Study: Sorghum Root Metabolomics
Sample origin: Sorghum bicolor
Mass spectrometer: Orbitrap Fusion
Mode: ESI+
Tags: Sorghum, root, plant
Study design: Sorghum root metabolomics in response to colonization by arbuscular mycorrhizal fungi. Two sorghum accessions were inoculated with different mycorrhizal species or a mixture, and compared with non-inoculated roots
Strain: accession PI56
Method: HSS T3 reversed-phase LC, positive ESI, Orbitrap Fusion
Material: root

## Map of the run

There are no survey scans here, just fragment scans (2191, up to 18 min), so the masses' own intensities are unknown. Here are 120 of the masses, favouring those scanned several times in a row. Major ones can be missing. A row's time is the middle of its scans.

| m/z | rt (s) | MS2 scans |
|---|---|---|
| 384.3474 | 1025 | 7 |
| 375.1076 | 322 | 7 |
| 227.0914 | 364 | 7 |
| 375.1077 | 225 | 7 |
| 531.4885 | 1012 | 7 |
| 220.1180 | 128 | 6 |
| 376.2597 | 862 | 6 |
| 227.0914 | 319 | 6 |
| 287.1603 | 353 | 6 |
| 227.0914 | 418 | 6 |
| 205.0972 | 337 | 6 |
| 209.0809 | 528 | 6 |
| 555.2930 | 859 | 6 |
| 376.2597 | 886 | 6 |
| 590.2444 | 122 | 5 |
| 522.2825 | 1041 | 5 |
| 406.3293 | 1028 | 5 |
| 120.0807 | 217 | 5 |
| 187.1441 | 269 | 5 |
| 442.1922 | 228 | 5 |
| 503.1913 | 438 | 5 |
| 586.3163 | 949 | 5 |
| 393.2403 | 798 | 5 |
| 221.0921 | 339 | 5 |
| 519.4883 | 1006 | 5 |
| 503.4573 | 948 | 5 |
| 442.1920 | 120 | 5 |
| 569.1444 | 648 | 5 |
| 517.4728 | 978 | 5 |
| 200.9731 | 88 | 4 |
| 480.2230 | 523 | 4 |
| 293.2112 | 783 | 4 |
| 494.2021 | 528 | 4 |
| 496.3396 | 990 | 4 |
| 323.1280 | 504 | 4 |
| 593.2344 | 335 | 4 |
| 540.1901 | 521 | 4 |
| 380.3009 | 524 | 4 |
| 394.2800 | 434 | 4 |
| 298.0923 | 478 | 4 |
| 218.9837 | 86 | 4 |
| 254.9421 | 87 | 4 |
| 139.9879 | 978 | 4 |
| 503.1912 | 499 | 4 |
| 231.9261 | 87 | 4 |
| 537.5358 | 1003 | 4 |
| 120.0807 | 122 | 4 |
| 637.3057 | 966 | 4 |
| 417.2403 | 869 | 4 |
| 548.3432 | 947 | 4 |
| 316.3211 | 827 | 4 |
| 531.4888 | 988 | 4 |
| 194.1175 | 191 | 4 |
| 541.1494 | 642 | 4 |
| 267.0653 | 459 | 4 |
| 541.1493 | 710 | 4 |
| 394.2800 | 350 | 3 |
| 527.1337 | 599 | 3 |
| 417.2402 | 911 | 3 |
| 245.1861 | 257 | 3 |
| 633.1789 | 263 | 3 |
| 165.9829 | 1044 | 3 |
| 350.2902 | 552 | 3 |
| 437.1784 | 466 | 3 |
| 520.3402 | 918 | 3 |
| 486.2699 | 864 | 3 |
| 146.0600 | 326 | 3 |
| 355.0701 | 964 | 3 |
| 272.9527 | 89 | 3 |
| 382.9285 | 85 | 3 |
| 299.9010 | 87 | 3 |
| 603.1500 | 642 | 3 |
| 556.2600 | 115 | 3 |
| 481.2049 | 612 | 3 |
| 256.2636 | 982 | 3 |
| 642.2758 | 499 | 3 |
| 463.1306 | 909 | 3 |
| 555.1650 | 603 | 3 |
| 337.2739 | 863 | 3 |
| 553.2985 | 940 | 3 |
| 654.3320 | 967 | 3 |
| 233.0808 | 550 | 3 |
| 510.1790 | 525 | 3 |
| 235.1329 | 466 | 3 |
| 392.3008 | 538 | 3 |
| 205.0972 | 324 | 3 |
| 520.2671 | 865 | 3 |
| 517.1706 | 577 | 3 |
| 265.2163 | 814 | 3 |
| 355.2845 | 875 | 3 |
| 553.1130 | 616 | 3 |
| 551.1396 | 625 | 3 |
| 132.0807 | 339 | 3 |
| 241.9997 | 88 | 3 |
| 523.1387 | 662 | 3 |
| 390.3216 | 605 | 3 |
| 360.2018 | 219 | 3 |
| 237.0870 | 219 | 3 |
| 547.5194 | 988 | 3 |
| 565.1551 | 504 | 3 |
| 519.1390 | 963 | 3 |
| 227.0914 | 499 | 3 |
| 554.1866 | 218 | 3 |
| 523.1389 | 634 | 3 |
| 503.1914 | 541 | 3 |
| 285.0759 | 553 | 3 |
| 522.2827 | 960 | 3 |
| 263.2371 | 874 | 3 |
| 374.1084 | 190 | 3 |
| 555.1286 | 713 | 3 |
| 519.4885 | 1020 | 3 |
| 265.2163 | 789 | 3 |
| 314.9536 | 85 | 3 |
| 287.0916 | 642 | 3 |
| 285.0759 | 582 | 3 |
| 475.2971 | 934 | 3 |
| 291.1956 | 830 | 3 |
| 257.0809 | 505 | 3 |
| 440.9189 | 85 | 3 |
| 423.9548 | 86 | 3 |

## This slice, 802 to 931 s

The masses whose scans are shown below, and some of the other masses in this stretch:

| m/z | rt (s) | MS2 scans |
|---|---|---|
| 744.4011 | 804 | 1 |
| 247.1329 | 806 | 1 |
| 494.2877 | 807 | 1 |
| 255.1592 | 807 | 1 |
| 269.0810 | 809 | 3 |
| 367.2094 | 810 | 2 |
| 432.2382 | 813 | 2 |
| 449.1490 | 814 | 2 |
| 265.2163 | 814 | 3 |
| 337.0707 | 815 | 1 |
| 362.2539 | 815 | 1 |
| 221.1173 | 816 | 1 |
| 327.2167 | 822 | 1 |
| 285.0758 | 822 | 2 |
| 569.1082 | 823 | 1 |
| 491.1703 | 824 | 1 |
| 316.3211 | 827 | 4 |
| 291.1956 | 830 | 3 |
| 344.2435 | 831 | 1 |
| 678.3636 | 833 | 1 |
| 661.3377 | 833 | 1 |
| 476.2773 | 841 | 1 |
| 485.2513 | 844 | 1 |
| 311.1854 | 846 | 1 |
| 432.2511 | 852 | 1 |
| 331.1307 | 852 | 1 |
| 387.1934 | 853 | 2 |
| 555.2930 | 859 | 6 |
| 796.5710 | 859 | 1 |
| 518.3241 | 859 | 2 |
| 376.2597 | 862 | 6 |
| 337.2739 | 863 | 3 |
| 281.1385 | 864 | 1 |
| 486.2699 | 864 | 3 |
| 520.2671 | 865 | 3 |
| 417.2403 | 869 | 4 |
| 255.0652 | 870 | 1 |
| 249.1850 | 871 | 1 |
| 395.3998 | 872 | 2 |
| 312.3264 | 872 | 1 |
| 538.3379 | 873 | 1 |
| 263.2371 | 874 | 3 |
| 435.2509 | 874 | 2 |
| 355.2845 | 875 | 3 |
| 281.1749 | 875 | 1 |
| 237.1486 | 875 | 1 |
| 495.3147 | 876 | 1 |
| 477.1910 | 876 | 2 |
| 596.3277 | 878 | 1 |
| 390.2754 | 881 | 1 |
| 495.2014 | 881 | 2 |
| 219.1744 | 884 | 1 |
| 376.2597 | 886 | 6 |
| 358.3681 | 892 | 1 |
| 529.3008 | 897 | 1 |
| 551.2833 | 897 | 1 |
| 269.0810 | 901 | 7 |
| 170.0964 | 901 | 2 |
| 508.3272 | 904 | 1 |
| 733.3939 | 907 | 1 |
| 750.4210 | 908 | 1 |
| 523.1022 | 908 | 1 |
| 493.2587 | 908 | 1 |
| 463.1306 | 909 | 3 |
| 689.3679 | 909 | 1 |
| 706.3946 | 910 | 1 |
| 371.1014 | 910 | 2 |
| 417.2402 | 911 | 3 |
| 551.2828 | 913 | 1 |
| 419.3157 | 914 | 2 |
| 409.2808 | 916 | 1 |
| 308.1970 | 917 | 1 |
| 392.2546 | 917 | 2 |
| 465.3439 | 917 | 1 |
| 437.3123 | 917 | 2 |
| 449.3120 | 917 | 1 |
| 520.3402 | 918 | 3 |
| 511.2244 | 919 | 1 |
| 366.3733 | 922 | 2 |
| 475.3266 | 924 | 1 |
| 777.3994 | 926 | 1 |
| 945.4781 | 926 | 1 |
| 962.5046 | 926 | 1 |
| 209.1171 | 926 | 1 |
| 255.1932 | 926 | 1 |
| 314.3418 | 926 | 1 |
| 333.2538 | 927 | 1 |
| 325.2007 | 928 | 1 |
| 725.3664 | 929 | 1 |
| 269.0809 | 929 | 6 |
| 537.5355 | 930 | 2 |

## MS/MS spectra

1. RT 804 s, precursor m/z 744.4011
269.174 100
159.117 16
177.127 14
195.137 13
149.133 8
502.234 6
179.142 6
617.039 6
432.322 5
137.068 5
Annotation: Low-mass fragments fit 159.117 C12H15+. Ranked ion formulas (unconfirmed): C46H54N3O6+ 0.15.

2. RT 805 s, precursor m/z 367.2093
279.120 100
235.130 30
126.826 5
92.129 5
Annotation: Composition C18H32NaO6+; not identified further.
Peak formulas, by exact mass:
  235.130 C12H20NaO3+ loss of C6H12O3
  279.120 C13H20NaO5+ loss of C5H12O

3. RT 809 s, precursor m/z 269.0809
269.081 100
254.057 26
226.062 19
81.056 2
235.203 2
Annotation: C16H13O4+; most likely C16H12O4 as [M+H]+. No structure assigned.
Peak formulas, by exact mass:
  226.062 C14H10O3+•
  254.057 C15H10O4+•
  269.081 C16H13O4+ precursor

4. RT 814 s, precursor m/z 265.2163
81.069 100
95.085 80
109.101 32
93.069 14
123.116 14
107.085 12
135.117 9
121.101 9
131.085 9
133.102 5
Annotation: Composition C17H29O2+; not identified further.
Peak formulas, by exact mass:
  81.069 C6H9+ loss of C11H20O2
  93.069 C7H9+ loss of C10H20O2
  95.085 C7H11+ loss of C10H18O2
  107.085 C8H11+ loss of C9H18O2
  109.101 C8H13+ loss of C9H16O2
  121.101 C9H13+ loss of C8H16O2
  123.116 C9H15+ loss of C8H14O2
  131.085 C10H11+
  133.102 C10H13+ loss of C7H16O2
  135.117 C10H15+ loss of C7H14O2

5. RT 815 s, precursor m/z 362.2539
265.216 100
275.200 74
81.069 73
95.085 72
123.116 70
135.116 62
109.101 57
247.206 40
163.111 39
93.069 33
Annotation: Ion formula probably C18H36NO6+. This ion alone may not settle the call.
Peak formulas, by exact mass:
  81.069 C6H9+
  93.069 C7H9+
  95.085 C7H11+
  109.101 C8H13+
  123.116 C9H15+
  135.116 C10H15+
  163.111 C11H15O+
  247.206 C17H27O+
  265.216 C17H29O2+

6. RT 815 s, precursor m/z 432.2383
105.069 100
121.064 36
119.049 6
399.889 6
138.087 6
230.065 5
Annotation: C24H34NO6+; most likely C24H30O6 as [M+NH4]+. No structure assigned.
Peak formulas, by exact mass:
  105.069 C8H9+
  119.049 C8H7O+
  121.064 C8H9O+
  230.065 C9H12NO6+

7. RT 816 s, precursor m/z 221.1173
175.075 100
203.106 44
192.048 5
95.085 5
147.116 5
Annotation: C13H17O3+; most likely C13H16O3 as [M+H]+. No structure assigned.
Peak formulas, by exact mass:
  95.085 C7H11+ loss of C6H6O3
  147.116 C11H15+ loss of C2H2O3
  175.075 C11H11O2+ loss of C2H6O
  203.106 C13H15O2+ loss of H2O

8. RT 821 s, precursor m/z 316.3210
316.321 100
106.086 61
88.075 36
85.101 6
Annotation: Composition C19H42NO2+; not identified further.
Peak formulas, by exact mass:
  85.101 C6H13+
  316.321 C19H42NO2+ precursor

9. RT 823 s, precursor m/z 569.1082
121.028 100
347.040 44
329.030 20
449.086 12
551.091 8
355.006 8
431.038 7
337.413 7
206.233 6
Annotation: Ion formula probably C31H21O11+.
Peak formulas, by exact mass:
  121.028 C7H5O2+
  449.086 C24H17O9+ loss of C7H4O2
Chance of each structure for C31H20O11 [M+H]+:
  COc1cc(O)c2c(=O)cc(-c3cc(O)c(O)c(-c4c(O)cc(O)c5c(=O)cc(-c6ccc(O)cc6)oc45)c3)oc2c1 13%
  other 87%

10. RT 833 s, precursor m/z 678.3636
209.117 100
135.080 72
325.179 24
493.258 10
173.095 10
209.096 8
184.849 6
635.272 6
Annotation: [M+NH4]+ of C39H48O9; best candidate, uncertain: CC(C)(c1ccc(OCC(O)CO)cc1)c1ccc(OCC(O)COc2ccc(C(C)(C)c3ccc(OCC(O)CO)cc3)cc2)cc1. Likely class: Benzene and substituted derivatives.
Peak formulas, by exact mass:
  135.080 C9H11O+
  173.095 C12H13O+
  209.096 C15H13O+
  209.117 C12H17O3+
  325.179 C21H25O3+
  493.258 C30H37O6+ loss of C9H15NO3
Chance of each structure for C39H48O9 [M+NH4]+:
  CC(C)(c1ccc(OCC(O)CO)cc1)c1ccc(OCC(O)COc2ccc(C(C)(C)c3ccc(OCC(O)CO)cc3)cc2)cc1 55%
  COC(O)COc1ccc(C(C)(C)c2ccc(OCC(O)COc3ccc(C(C)(C)c4ccc(OCC(O)OC)cc4)cc3)cc2)cc1 9%
  other 36%

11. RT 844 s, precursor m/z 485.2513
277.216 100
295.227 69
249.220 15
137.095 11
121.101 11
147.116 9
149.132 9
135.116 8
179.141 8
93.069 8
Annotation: Low-mass fragments fit 149.132 C11H17+, 147.116 C11H15+, 135.116 C10H15+, 121.101 C9H13+, 93.069 C7H9+.

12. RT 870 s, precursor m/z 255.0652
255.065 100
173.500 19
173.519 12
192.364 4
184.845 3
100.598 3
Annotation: Ion formula probably C15H11O4+. A better scan would help confirm this.

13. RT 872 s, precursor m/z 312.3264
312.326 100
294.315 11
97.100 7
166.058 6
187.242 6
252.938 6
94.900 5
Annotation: Ion formula probably C20H42NO+.

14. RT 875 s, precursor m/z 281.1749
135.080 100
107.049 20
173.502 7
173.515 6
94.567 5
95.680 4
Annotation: C16H25O4+; most likely C16H24O4 as [M+H]+. No structure assigned.
Peak formulas, by exact mass:
  107.049 C7H7O+ loss of C9H18O3
  135.080 C9H11O+ loss of C7H14O3

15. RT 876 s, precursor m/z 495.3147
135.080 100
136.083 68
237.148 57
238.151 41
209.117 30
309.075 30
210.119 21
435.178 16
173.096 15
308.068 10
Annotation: Low-mass fragments fit 135.080 C9H11O+.

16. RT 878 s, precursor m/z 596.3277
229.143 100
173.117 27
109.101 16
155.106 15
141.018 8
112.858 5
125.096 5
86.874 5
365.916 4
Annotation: Ion formula probably C27H50NO13+.
Peak formulas, by exact mass:
  109.101 C8H13+
  125.096 C8H13O+
  141.018 C6H5O4+
  155.106 C9H15O2+
  173.117 C9H17O3+
  229.143 C12H21O4+

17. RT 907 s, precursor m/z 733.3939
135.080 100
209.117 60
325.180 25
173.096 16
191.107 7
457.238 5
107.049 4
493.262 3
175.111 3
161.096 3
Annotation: [M+H]+ of C43H56O10; a weak lead is CC(C)(c1ccc(OCC(O)CO)cc1)c1ccc(OCC(O)CCCC(O)COc2ccc(C(C)(C)c3ccc(OCC(O)CO)cc3)cc2)cc1 or something close to it. Likely class: Benzene and substituted derivatives.
Peak formulas, by exact mass:
  107.049 C7H7O+
  135.080 C9H11O+
  173.096 C12H13O+
  191.107 C12H15O2+
  209.117 C12H17O3+

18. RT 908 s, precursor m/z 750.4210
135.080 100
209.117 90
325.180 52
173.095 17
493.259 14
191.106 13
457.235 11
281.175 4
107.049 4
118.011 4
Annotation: Appears at about the same time as scan 17, and together they fit one molecule, C43H56O10, as [M+H]+ there and [M+NH4]+ here. [M+NH4]+ of C43H56O10; a weak lead is CC(C)(c1ccc(OCC(O)CO)cc1)c1ccc(OCC(O)CCCC(O)COc2ccc(C(C)(C)c3ccc(OCC(O)CO)cc3)cc2)cc1 or something close to it. Likely class: Benzene and substituted derivatives.
Peak formulas, by exact mass:
  107.049 C7H7O+
  135.080 C9H11O+
  173.095 C12H13O+
  191.106 C12H15O2+
  209.117 C12H17O3+
  281.175 C16H25O4+
  325.180 C21H25O3+
  457.235 C30H33O4+

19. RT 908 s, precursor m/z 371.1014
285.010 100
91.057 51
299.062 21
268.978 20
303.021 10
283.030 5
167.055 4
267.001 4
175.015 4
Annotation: Reads as siloxane background ion.

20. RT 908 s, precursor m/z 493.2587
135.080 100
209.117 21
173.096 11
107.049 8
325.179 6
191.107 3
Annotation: Composition C30H37O6+; not identified further. Likely class: Benzene and substituted derivatives.
Peak formulas, by exact mass:
  107.049 C7H7O+
  135.080 C9H11O+
  173.096 C12H13O+
  209.117 C12H17O3+
  325.179 C21H25O3+ loss of C9H12O3

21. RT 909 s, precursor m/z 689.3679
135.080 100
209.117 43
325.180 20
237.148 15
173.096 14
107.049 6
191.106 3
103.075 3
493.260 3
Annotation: Low-mass fragments fit 135.080 C9H11O+, 107.049 C7H7O+.

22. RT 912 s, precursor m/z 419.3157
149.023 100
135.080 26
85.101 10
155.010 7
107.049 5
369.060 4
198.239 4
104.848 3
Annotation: Likely Diisononyl phthalate, CC(C)CCCCCCOC(=O)c1ccccc1C(=O)OCCCCCCC(C)C or a close isomer (C26H42O4, [M+H]+).
Peak formulas, by exact mass:
  85.101 C6H13+
  107.049 C7H7O+
  135.080 C9H11O+
  149.023 C8H5O3+

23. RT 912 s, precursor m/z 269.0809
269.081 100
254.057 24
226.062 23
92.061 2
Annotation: C16H13O4+; most likely C16H12O4 as [M+H]+. No structure assigned.
Peak formulas, by exact mass:
  226.062 C14H10O3+•
  254.057 C15H10O4+•
  269.081 C16H13O4+ precursor
Chance of each structure for C16H12O4 [M+H]+:
  Tectochrysin, COc1cc(O)c2c(=O)cc(-c3ccccc3)oc2c1 30%
  other 70%

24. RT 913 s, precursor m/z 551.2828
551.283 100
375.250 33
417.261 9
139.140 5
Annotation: Ion formula probably C27H44NaO10+.

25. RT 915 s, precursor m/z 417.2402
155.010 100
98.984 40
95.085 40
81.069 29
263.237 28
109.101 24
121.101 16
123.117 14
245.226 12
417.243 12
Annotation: Ion formula probably C21H38O6P+.
Peak formulas, by exact mass:
  81.069 C6H9+
  95.085 C7H11+
  98.984 H4O4P+
  109.101 C8H13+
  121.101 C9H13+
  123.117 C9H15+
  155.010 C3H8O5P+
  245.226 C18H29+ loss of C3H9O6P
  263.237 C18H31O+ loss of C3H7O5P
  417.243 C21H38O6P+ precursor
Chance of each structure for C21H37O6P [M+H]+:
  CPA(18:2(9Z,12Z)/0:0), CCCCCC=CCC=CCCCCCCCC(=O)OCC1COP(=O)(O)O1 43%
  other 57%

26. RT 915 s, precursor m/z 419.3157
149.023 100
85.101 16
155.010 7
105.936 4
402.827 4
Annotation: C26H43O4+; most likely C26H42O4 as [M+H]+. No structure assigned.
Peak formulas, by exact mass:
  85.101 C6H13+
  149.023 C8H5O3+

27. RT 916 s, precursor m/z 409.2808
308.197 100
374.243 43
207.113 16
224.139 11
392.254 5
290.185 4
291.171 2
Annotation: Ion formula probably C21H37N4O4+.
Peak formulas, by exact mass:
  207.113 C11H15N2O2+
  224.139 C11H18N3O2+ loss of C10H19NO2
  308.197 C16H26N3O3+ loss of C5H11NO
  374.243 C21H32N3O3+ loss of H2O + NH3
  392.254 C21H34N3O4+ loss of NH3

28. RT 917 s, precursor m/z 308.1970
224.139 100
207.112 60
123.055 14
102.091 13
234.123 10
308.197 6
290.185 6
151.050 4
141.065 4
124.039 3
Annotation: Composition C16H26N3O3+; not identified further.
Peak formulas, by exact mass:
  102.091 C5H12NO+
  123.055 C6H7N2O+ loss of C10H19NO2
  151.050 C7H7N2O2+ loss of C9H19NO
  207.112 C11H15N2O2+ loss of C5H11NO
  224.139 C11H18N3O2+ loss of C5H8O
  234.123 C12H16N3O2+ loss of C4H10O
  290.185 C16H24N3O2+ loss of H2O
  308.197 C16H26N3O3+ precursor

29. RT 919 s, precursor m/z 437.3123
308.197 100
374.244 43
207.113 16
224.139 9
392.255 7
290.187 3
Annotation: Ranked ion formulas (unconfirmed): C23H41N4O4+ 0.22.

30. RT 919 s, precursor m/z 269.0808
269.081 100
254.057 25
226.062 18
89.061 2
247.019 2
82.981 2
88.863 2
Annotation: C16H13O4+; most likely C16H12O4 as [M+H]+. No structure assigned.
Peak formulas, by exact mass:
  226.062 C14H10O3+•
  254.057 C15H10O4+•
  269.081 C16H13O4+ precursor
Chance of each structure for C16H12O4 [M+H]+:
  Trigraecum, COc1cc2c(=O)cc(-c3ccccc3)oc2cc1O 9%
  Tectochrysin, COc1cc(O)c2c(=O)cc(-c3ccccc3)oc2c1 5%
  other 86%

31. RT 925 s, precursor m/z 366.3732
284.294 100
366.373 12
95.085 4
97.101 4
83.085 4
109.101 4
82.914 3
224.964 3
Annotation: Composition C24H48NO+; not identified further.
Peak formulas, by exact mass:
  83.085 C6H11+
  95.085 C7H11+
  97.101 C7H13+
  109.101 C8H13+
  284.294 C18H38NO+ loss of C6H10
  366.373 C24H48NO+ precursor
Chance of each structure for C24H47NO [M+H]+:
  N-cyclohexyloctadecanamide, CCCCCCCCCCCCCCCCCC(=O)NC1CCCCC1 10%
  N-(3-ethylcyclobutyl)octadecanamide, CCCCCCCCCCCCCCCCCC(=O)NC1CC(CC)C1 4%
  other 86%

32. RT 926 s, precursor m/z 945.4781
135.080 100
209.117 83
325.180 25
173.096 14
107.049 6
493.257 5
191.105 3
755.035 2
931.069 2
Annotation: Composition C57H69O12+; not identified further. Likely class: Benzene and substituted derivatives.
Peak formulas, by exact mass:
  107.049 C7H7O+
  135.080 C9H11O+
  173.096 C12H13O+
  209.117 C12H17O3+
  493.257 C30H37O6+

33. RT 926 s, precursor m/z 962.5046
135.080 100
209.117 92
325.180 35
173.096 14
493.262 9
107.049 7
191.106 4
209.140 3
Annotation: Composition C57H72NO12+; not identified further. This ion alone may not settle the call.
Peak formulas, by exact mass:
  107.049 C7H7O+
  135.080 C9H11O+
  173.096 C12H13O+
  209.117 C12H17O3+
  493.262 C23H41O11+

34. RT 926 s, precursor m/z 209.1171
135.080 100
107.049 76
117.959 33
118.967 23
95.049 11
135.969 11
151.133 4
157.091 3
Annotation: C12H17O3+; most likely C12H16O3 as [M+H]+. No structure assigned.
Peak formulas, by exact mass:
  95.049 C6H7O+ loss of C6H10O2
  107.049 C7H7O+ loss of C5H10O2
  135.080 C9H11O+ loss of C3H6O2

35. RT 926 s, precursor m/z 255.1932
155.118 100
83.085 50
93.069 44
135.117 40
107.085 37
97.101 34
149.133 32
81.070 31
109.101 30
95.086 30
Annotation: Low-mass fragments fit 107.085 C8H11+, 93.069 C7H9+, 81.070 C6H9+.

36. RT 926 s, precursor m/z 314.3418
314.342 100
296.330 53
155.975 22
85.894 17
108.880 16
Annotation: Composition C20H44NO+; not identified further.

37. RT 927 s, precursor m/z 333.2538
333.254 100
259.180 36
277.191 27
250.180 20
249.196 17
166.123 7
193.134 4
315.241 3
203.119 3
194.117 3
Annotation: C20H33N2O2+; most likely C20H32N2O2 as [M+H]+. No structure assigned. Likely class: Benzene and substituted derivatives.
Peak formulas, by exact mass:
  166.123 C10H16NO+ loss of C10H17NO
  193.134 C11H17N2O+ loss of C9H16O
  194.117 C11H16NO2+ loss of C9H17N
  249.196 C15H25N2O+ loss of C5H8O
  250.180 C15H24NO2+ loss of C5H9N
  259.180 C16H23N2O+ loss of C4H10O
  277.191 C16H25N2O2+ loss of C4H8
  333.254 C20H33N2O2+ precursor
Chance of each structure for C20H32N2O2 [M+H]+:
  CC(C)(C)C(=O)Nc1cc(NC(=O)C(C)(C)C)cc(C(C)(C)C)c1 (in silico) 20%
  other 80%

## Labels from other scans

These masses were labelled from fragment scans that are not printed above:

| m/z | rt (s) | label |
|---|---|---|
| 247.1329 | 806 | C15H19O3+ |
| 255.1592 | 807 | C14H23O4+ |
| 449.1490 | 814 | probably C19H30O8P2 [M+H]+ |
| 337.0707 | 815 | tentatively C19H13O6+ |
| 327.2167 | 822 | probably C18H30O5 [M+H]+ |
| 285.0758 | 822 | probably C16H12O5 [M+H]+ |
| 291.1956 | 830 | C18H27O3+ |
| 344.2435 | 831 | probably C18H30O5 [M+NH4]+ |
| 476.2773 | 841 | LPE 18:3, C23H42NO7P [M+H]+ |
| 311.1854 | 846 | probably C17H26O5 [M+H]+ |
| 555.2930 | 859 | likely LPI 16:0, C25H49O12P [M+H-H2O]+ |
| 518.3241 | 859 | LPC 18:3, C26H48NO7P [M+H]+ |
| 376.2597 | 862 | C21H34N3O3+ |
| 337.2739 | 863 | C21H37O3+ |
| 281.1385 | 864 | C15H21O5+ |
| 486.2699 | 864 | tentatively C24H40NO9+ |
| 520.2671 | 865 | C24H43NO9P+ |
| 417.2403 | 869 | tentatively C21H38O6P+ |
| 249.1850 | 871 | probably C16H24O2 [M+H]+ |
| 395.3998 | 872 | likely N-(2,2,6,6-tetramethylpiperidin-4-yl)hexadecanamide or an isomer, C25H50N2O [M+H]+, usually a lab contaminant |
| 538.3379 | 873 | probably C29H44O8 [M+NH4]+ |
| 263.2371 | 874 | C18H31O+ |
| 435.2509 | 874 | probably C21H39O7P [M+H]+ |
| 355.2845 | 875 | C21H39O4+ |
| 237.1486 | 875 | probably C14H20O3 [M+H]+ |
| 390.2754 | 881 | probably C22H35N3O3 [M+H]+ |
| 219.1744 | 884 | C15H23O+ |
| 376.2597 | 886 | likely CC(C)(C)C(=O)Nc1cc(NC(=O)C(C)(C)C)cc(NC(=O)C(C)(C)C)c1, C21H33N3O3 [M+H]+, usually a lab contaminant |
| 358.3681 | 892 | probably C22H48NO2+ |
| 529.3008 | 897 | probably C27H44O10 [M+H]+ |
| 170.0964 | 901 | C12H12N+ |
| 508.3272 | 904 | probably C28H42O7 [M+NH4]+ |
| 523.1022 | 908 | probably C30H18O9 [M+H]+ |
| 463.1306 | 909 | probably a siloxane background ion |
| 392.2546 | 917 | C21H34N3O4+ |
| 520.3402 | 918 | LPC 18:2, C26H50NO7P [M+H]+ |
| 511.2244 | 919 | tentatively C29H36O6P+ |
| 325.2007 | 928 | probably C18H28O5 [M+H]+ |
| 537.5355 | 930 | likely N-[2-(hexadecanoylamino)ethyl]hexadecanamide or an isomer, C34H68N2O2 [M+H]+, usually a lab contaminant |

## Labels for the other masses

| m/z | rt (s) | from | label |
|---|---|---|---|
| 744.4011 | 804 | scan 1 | unlabelled |
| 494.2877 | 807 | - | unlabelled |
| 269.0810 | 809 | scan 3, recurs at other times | probably C16H12O4 [M+H]+ (perhaps background, or a peak's tail) |
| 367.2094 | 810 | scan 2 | C18H32NaO6+ |
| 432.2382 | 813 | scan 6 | probably C24H30O6 [M+NH4]+ |
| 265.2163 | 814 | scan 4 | C17H29O2+ |
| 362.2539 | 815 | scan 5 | tentatively C18H36NO6+ |
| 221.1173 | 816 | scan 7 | probably C13H16O3 [M+H]+ |
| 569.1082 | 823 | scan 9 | tentatively C31H21O11+ |
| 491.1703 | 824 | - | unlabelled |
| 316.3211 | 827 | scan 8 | C19H42NO2+ |
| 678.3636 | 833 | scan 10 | tentatively CC(C)(c1ccc(OCC(O)CO)cc1)c1ccc(OCC(O)COc2ccc(C(C)(C)c3ccc(OCC(O)CO)cc3)cc2)cc1, C39H48O9 [M+NH4]+, usually a lab contaminant |
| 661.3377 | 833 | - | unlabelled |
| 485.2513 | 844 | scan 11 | unlabelled |
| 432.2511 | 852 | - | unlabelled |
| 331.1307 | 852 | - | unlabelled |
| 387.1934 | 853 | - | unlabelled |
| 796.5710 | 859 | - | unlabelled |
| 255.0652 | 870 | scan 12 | tentatively C15H11O4+ |
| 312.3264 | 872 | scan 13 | tentatively C20H42NO+ |
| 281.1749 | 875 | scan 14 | probably C16H24O4 [M+H]+ |
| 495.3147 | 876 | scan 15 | unlabelled |
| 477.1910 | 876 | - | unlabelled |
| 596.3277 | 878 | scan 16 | tentatively C27H50NO13+ |
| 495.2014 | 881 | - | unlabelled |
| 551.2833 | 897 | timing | probably [M+Na]+ of the molecule that gives 529.3008 (C27H44O10) |
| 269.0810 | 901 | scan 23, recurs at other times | probably C16H12O4 [M+H]+ (perhaps background, or a peak's tail) |
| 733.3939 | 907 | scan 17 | tentatively CC(C)(c1ccc(OCC(O)CO)cc1)c1ccc(OCC(O)CCCC(O)COc2ccc(C(C)(C)c3ccc(OCC(O)CO)cc3)cc2)cc1 or an isomer, C43H56O10 [M+H]+ |
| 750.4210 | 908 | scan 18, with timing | probably [M+NH4]+ of the molecule that gives 733.3939 (C43H56O10) |
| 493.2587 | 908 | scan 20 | C30H37O6+ |
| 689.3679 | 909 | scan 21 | unlabelled |
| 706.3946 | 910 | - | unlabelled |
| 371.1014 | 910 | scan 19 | probably a siloxane background ion |
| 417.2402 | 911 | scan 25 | tentatively C21H38O6P+ |
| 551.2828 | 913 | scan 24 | tentatively C27H44NaO10+ |
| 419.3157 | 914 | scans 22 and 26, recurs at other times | likely Diisononyl phthalate or an isomer, C26H42O4 [M+H]+, usually a lab contaminant (perhaps background, or a peak's tail) |
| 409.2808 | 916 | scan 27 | tentatively C21H37N4O4+ |
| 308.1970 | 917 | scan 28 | C16H26N3O3+ |
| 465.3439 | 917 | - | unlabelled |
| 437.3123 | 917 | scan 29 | unlabelled |
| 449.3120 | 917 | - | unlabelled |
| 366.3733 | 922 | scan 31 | C24H48NO+ |
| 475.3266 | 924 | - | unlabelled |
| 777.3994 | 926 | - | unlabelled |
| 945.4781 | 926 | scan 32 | C57H69O12+ |
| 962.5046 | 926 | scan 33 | probably C57H72NO12+ |
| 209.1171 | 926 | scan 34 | probably C12H16O3 [M+H]+ |
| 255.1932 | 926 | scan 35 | unlabelled |
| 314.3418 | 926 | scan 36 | probably C20H44NO+ |
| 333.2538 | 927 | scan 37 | probably C20H32N2O2 [M+H]+ |
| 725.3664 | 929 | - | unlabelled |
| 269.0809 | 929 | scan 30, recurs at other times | probably C16H12O4 [M+H]+ (perhaps background, or a peak's tail) |

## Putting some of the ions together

- At 897 s, 2 masses probably come from one molecule, C27H44O10: 529.3008 [M+H]+ and 551.2833 [M+Na]+.
- At 907 s, 2 masses probably come from one molecule, tentatively CC(C)(c1ccc(OCC(O)CO)cc1)c1ccc(OCC(O)CCCC(O)COc2ccc(C(C)(C)c3ccc(OCC(O)CO)cc3)cc2)cc1 or an isomer (C43H56O10): 733.3939 [M+H]+ and 750.4210 [M+NH4]+.